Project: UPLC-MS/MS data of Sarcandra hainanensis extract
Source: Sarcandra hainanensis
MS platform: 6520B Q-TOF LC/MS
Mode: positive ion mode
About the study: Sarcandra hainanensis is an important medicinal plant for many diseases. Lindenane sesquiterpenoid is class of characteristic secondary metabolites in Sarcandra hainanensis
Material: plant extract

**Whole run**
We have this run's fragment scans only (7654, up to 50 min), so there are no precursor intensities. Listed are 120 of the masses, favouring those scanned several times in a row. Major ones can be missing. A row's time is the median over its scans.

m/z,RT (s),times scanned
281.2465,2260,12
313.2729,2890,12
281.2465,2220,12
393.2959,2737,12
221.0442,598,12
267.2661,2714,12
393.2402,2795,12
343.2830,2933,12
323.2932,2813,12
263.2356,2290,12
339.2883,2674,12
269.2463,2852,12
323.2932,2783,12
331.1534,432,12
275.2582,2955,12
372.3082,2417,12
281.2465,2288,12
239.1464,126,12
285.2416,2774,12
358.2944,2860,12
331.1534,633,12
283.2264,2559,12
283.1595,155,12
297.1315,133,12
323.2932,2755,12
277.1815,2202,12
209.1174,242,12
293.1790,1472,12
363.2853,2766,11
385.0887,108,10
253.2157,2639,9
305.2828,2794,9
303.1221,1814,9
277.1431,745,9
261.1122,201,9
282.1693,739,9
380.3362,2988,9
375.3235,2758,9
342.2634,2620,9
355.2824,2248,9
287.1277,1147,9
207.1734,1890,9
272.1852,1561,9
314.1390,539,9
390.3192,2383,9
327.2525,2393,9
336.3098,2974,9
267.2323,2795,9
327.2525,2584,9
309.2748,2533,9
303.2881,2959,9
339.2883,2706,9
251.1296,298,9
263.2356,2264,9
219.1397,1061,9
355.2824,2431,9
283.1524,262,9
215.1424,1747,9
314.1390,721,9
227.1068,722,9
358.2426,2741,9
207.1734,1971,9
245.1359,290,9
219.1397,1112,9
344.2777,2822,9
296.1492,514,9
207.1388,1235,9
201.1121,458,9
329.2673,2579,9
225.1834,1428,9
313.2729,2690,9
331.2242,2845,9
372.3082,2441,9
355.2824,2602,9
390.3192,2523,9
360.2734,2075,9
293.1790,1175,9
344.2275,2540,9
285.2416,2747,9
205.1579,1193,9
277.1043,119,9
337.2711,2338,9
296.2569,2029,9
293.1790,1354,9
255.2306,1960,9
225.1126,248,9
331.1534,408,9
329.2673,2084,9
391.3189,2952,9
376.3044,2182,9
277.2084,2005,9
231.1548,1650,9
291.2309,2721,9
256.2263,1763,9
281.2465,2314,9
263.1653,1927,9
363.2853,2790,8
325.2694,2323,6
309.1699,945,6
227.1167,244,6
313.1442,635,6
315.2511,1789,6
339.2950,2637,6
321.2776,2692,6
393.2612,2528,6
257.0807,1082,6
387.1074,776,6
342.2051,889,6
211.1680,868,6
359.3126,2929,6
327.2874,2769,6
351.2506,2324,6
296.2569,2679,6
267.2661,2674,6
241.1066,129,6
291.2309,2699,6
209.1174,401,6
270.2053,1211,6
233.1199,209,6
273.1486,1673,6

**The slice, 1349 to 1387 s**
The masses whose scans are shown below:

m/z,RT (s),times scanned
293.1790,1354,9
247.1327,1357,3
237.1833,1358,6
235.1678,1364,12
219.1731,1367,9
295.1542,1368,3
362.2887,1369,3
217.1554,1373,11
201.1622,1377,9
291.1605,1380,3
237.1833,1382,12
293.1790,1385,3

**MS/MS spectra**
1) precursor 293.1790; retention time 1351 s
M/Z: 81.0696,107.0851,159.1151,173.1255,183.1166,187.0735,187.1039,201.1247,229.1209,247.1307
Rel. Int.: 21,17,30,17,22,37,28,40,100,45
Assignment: Small ions: 107.0851 C8H11+, 81.0696 C6H9+. No formula scored well. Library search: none.

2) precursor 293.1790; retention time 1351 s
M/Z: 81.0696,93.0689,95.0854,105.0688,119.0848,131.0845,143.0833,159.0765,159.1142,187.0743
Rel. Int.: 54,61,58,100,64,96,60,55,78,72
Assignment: Small ions: 95.0854 C7H11+, 81.0696 C6H9+. No formula scored well. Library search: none.

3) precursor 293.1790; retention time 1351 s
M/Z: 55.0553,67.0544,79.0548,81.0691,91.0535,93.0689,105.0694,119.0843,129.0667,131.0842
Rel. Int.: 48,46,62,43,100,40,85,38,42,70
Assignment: Small ions: 105.0694 C8H9+, 79.0548 C6H7+, 67.0544 C5H7+, 55.0553 C4H7+. No formula scored well. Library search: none.

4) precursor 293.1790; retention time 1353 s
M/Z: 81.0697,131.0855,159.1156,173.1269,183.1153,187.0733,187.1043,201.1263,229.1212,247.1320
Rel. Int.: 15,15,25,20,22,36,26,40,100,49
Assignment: Small ions: 81.0697 C6H9+. No formula scored well. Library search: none.

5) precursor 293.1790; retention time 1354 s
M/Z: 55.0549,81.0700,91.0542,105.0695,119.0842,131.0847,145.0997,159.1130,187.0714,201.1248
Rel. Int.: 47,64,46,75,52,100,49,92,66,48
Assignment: Small ions: 105.0695 C8H9+, 91.0542 C7H7+, 81.0700 C6H9+, 55.0549 C4H7+. No formula scored well. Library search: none.

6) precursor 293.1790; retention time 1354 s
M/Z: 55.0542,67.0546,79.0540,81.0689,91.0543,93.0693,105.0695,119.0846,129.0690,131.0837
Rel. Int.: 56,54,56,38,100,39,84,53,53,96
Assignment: Small ions: 105.0695 C8H9+, 91.0543 C7H7+, 79.0540 C6H7+, 67.0546 C5H7+, 55.0542 C4H7+. No formula scored well. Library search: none.

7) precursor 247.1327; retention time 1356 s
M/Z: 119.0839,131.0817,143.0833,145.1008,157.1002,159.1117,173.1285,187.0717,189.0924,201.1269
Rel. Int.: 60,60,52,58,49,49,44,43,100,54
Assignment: Ion formula C15H19O3+; adduct and structure open. (p = 0.98).
Annotated peaks: 201.1269: C14H17O+ (CH2O2 lost); 157.1002: C12H13+ (C3H6O3 lost); 143.0833: C11H11+ (C4H8O3 lost); 119.0839: C9H11+ (C6H8O3 lost)

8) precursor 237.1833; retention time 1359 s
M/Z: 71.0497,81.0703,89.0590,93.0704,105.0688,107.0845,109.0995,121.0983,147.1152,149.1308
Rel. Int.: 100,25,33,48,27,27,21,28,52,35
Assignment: Ion formula C15H25O2+; adduct and structure open. (p = 1.00).
Annotated peaks: 149.1308: C11H17+ (C4H8O2 lost); 147.1152: C11H15+ (C4H10O2 lost); 109.0995: C8H13+ (C7H12O2 lost); 107.0845: C8H11+ (C7H14O2 lost); 105.0688: C8H9+ (C7H16O2 lost); 93.0704: C7H9+ (C8H16O2 lost); 81.0703: C6H9+ (C9H16O2 lost); 71.0497: C4H7O+ (C11H18O lost)

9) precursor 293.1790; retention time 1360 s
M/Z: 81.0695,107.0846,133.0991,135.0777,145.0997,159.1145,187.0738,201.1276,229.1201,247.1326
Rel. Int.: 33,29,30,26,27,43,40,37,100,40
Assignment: Small ions: 81.0695 C6H9+. No formula scored well. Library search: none.

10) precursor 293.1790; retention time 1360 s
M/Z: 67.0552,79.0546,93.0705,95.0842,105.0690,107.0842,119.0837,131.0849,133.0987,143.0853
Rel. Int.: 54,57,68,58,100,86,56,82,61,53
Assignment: Small ions: 143.0853 C11H11+, 93.0705 C7H9+, 79.0546 C6H7+, 67.0552 C5H7+. No formula scored well. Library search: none.

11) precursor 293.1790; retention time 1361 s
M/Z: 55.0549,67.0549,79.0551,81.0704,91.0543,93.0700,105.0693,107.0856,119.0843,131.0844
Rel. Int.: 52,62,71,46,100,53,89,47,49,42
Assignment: Small ions: 107.0856 C8H11+, 93.0700 C7H9+, 91.0543 C7H7+, 81.0704 C6H9+, 79.0551 C6H7+, 67.0549 C5H7+, 55.0549 C4H7+. No formula scored well. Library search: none.

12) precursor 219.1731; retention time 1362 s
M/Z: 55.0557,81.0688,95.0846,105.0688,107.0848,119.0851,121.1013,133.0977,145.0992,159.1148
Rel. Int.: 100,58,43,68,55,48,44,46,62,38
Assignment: Ion formula C15H23O+; adduct and structure open. (p = 0.99). Likely class: Prenol lipids.
Annotated peaks: 159.1148: C12H15+ (C3H8O lost); 119.0851: C9H11+ (C6H12O lost); 107.0848: C8H11+ (C7H12O lost); 105.0688: C8H9+ (C7H14O lost); 95.0846: C7H11+ (C8H12O lost); 81.0688: C6H9+ (C9H14O lost)

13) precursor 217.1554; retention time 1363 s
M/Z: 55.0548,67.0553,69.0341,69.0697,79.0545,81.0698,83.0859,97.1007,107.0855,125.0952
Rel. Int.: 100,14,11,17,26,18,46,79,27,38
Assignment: Ion formula probably C15H21O+. Another ion of the same compound would help confirm this. (p = 0.78).
Annotated peaks: 125.0952: C8H13O+ (C7H8 lost); 107.0855: C8H11+ (C7H10O lost); 97.1007: C7H13+ (C8H8O lost); 83.0859: C6H11+ (C9H10O lost); 81.0698: C6H9+ (C9H12O lost); 79.0545: C6H7+ (C9H14O lost); 69.0697: C5H9+ (C10H12O lost); 69.0341: C4H5O+ (C11H16 lost); 67.0553: C5H7+ (C10H14O lost); 55.0548: C4H7+ (C11H14O lost)

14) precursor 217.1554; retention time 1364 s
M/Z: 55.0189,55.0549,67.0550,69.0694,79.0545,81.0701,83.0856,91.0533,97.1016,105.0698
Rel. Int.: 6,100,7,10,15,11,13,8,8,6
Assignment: Small ions: 97.1016 C7H13+, 83.0856 C6H11+, 81.0701 C6H9+, 79.0545 C6H7+, 69.0694 C5H9+, 67.0550 C5H7+, 55.0549 C4H7+, 55.0189 C3H3O+. No formula scored well. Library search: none.

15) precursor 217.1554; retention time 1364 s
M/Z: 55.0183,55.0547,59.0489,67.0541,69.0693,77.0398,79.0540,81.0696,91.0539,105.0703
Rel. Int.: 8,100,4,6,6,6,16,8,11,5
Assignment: Small ions: 81.0696 C6H9+, 79.0540 C6H7+, 69.0693 C5H9+, 67.0541 C5H7+, 55.0547 C4H7+, 55.0183 C3H3O+. Formula candidates: C10H21N2O3+, score 0.10. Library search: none.

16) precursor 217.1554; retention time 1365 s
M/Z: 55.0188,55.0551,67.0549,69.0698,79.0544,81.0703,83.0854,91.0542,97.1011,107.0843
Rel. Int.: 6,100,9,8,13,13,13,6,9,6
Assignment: Small ions: 97.1011 C7H13+, 83.0854 C6H11+, 81.0703 C6H9+, 79.0544 C6H7+, 69.0698 C5H9+, 67.0549 C5H7+, 55.0551 C4H7+, 55.0188 C3H3O+. Formula candidates: C10H21N2O3+, score 0.11. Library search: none.

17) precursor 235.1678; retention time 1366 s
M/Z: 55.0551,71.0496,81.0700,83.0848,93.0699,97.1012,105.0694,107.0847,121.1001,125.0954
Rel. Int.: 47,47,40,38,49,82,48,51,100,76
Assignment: Ion formula C15H23O2+; adduct and structure open. (p = 1.00).
Annotated peaks: 125.0954: C8H13O+ (C7H10O lost); 107.0847: C8H11+ (C7H12O2 lost); 105.0694: C8H9+ (C7H14O2 lost); 97.1012: C7H13+ (C8H10O2 lost); 93.0699: C7H9+ (C8H14O2 lost); 83.0848: C6H11+ (C9H12O2 lost); 81.0700: C6H9+ (C9H14O2 lost); 71.0496: C4H7O+ (C11H16O lost); 55.0551: C4H7+ (C11H16O2 lost)

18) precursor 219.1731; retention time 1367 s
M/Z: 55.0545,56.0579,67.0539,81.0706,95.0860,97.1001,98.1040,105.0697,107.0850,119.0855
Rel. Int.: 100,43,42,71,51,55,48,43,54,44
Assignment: Ion formula C15H23O+; adduct and structure open. (p = 1.00).
Annotated peaks: 119.0855: C9H11+ (C6H12O lost); 107.0850: C8H11+ (C7H12O lost); 105.0697: C8H9+ (C7H14O lost); 97.1001: C7H13+ (C8H10O lost); 95.0860: C7H11+ (C8H12O lost); 81.0706: C6H9+ (C9H14O lost); 67.0539: C5H7+ (C10H16O lost); 55.0545: C4H7+ (C11H16O lost)

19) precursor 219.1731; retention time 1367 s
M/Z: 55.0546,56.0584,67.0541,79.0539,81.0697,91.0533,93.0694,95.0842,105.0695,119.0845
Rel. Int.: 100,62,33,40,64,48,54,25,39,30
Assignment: Ion C15H23O+, likely [M+H]+ of C15H22O; structure open. (p = 0.84).
Chance of each structure for C15H22O [M+H]+: Nootkatone, C=C(C)C1CCC2=CC(=O)CC(C)C2(C)C1: 20%; none of these: 80%
Annotated peaks: 119.0845: C9H11+ (C6H12O lost); 105.0695: C8H9+ (C7H14O lost); 95.0842: C7H11+ (C8H12O lost); 93.0694: C7H9+ (C8H14O lost); 91.0533: C7H7+ (C8H16O lost); 81.0697: C6H9+ (C9H14O lost); 79.0539: C6H7+ (C9H16O lost); 67.0541: C5H7+ (C10H16O lost); 55.0546: C4H7+ (C11H16O lost)

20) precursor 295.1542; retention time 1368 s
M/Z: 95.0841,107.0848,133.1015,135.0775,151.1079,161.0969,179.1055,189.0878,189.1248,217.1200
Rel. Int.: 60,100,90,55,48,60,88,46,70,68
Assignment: Ion C16H23O5+, likely [M+H]+ of C16H22O5; structure open. (p = 0.76).
Annotated peaks: 217.1200: C14H17O2+ (C2H6O3 lost); 189.1248: C13H17O+ (C3H6O4 lost); 179.1055: C11H15O2+ (C5H8O3 lost); 161.0969: C11H13O+ (C5H10O4 lost); 107.0848: C8H11+ (C8H12O5 lost); 95.0841: C7H11+

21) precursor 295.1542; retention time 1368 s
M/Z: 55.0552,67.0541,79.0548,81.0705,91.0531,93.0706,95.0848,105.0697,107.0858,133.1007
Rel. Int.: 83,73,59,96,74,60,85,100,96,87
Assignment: Ion C16H23O5+, likely [M+H]+ of C16H22O5; structure open. A better scan would help confirm this. (p = 0.71).
Annotated peaks: 107.0858: C8H11+ (C8H12O5 lost); 105.0697: C8H9+ (C8H14O5 lost); 95.0848: C7H11+; 93.0706: C7H9+; 91.0531: C7H7+; 81.0705: C6H9+; 79.0548: C6H7+; 67.0541: C5H7+; 55.0552: C4H7+

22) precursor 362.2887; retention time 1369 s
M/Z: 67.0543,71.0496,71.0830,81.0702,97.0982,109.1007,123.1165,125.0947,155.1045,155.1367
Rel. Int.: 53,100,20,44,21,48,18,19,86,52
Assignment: Tentatively the lipid FA 19:1;O3 (C19H36O5, [M+NH4]+). (p = 0.60).
Annotated peaks: 155.1045: C9H15O2+; 125.0947: C8H13O+; 123.1165: C9H15+; 109.1007: C8H13+; 81.0702: C6H9+; 71.0496: C4H7O+; 67.0543: C5H7+

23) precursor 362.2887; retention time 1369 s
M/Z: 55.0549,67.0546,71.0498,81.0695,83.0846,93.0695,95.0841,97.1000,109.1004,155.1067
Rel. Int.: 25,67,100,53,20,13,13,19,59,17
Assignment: Tentatively the lipid FA 18:1;O3 methyl ester (C19H36O5, [M+NH4]+). (p = 0.67).
Annotated peaks: 155.1067: C9H15O2+; 109.1004: C8H13+; 97.1000: C7H13+; 95.0841: C7H11+; 93.0695: C7H9+; 83.0846: C6H11+; 81.0695: C6H9+; 71.0498: C4H7O+; 67.0546: C5H7+; 55.0549: C4H7+

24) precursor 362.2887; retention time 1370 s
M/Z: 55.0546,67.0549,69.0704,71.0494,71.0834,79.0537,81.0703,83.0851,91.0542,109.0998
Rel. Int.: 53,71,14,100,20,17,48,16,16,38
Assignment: Tentatively the lipid FA 18:1;O3 methyl ester (C19H36O5, [M+NH4]+). (p = 0.67).
Annotated peaks: 109.0998: C8H13+; 91.0542: C7H7+; 83.0851: C6H11+; 81.0703: C6H9+; 79.0537: C6H7+; 71.0494: C4H7O+; 69.0704: C5H9+; 67.0549: C5H7+; 55.0546: C4H7+

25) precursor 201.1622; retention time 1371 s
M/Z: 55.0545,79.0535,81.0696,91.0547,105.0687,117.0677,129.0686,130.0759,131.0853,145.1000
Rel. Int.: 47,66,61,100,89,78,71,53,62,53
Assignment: Ion formula C15H21+; adduct and structure open. (p = 0.96).
Annotated peaks: 117.0677: C9H9+ (C6H12 lost); 105.0687: C8H9+ (C7H12 lost); 91.0547: C7H7+ (C8H14 lost); 81.0696: C6H9+ (C9H12 lost); 79.0535: C6H7+ (C9H14 lost); 55.0545: C4H7+ (C11H14 lost)

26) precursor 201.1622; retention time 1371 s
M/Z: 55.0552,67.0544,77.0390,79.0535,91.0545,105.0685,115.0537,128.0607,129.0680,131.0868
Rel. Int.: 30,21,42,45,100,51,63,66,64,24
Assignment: Ion formula C15H21+; adduct and structure open. (p = 0.96).
Annotated peaks: 115.0537: C9H7+ (C6H14 lost); 105.0685: C8H9+ (C7H12 lost); 91.0545: C7H7+ (C8H14 lost); 79.0535: C6H7+ (C9H14 lost); 77.0390: C6H5+ (C9H16 lost); 67.0544: C5H7+ (C10H14 lost); 55.0552: C4H7+ (C11H14 lost)

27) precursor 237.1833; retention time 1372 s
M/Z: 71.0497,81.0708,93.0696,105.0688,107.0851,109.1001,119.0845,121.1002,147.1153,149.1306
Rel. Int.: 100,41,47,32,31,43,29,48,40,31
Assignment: Ion formula C15H25O2+; adduct and structure open. (p = 1.00).
Annotated peaks: 149.1306: C11H17+ (C4H8O2 lost); 147.1153: C11H15+ (C4H10O2 lost); 119.0845: C9H11+ (C6H14O2 lost); 109.1001: C8H13+ (C7H12O2 lost); 107.0851: C8H11+ (C7H14O2 lost); 105.0688: C8H9+ (C7H16O2 lost); 93.0696: C7H9+ (C8H16O2 lost); 81.0708: C6H9+ (C9H16O2 lost); 71.0497: C4H7O+ (C11H18O lost)

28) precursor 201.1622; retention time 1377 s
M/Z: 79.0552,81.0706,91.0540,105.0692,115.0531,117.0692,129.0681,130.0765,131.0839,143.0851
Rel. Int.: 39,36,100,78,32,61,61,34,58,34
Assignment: Ion formula C15H21+; adduct and structure open. (p = 0.96).
Annotated peaks: 143.0851: C11H11+ (C4H10 lost); 117.0692: C9H9+ (C6H12 lost); 115.0531: C9H7+ (C6H14 lost); 105.0692: C8H9+ (C7H12 lost); 91.0540: C7H7+ (C8H14 lost); 81.0706: C6H9+ (C9H12 lost); 79.0552: C6H7+ (C9H14 lost)

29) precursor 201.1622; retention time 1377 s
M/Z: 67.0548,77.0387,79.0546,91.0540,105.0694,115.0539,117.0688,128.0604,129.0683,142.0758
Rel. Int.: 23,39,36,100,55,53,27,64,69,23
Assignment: Ion formula C15H21+; adduct and structure open. (p = 0.96).
Annotated peaks: 117.0688: C9H9+ (C6H12 lost); 115.0539: C9H7+ (C6H14 lost); 105.0694: C8H9+ (C7H12 lost); 91.0540: C7H7+ (C8H14 lost); 79.0546: C6H7+ (C9H14 lost); 77.0387: C6H5+ (C9H16 lost); 67.0548: C5H7+ (C10H14 lost)

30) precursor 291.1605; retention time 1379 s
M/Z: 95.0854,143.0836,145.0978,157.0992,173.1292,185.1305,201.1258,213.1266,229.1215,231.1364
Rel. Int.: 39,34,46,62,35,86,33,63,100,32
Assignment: Small ions: 95.0854 C7H11+. No formula scored well. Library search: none.

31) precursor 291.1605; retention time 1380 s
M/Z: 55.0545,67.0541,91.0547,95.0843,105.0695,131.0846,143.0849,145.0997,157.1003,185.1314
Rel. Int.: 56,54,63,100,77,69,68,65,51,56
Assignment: Small ions: 143.0849 C11H11+, 105.0695 C8H9+, 91.0547 C7H7+, 67.0541 C5H7+, 55.0545 C4H7+. No formula scored well. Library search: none.

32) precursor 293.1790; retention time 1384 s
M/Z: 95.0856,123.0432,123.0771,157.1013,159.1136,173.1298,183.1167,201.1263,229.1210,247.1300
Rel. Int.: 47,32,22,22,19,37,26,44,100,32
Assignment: Small ions: 157.1013 C12H13+, 95.0856 C7H11+. No formula scored well. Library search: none.

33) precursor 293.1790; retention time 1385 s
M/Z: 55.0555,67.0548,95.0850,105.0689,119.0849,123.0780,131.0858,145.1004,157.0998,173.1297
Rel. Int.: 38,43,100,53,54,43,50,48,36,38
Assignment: Small ions: 95.0850 C7H11+, 67.0548 C5H7+. No formula scored well. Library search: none.

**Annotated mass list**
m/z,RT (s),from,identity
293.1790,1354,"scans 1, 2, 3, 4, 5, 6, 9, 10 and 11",unlabelled
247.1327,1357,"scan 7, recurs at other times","C15H19O3+ (perhaps background, or a peak's tail)"
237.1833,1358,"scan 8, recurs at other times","C15H25O2+ (perhaps background, or a peak's tail)"
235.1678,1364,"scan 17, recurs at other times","C15H23O2+ (perhaps background, or a peak's tail)"
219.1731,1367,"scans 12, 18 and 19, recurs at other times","probably C15H22O [M+H]+ (perhaps background, or a peak's tail)"
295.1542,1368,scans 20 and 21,probably C16H22O5 [M+H]+
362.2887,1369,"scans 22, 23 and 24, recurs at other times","tentatively FA 19:1;O3, C19H36O5 [M+NH4]+ (perhaps background, or a peak's tail)"
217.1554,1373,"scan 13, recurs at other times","tentatively C15H21O+ (perhaps background, or a peak's tail)"
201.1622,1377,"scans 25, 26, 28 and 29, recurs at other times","C15H21+ (perhaps background, or a peak's tail)"
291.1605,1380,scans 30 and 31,unlabelled
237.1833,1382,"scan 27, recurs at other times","C15H25O2+ (perhaps background, or a peak's tail)"
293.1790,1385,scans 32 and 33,unlabelled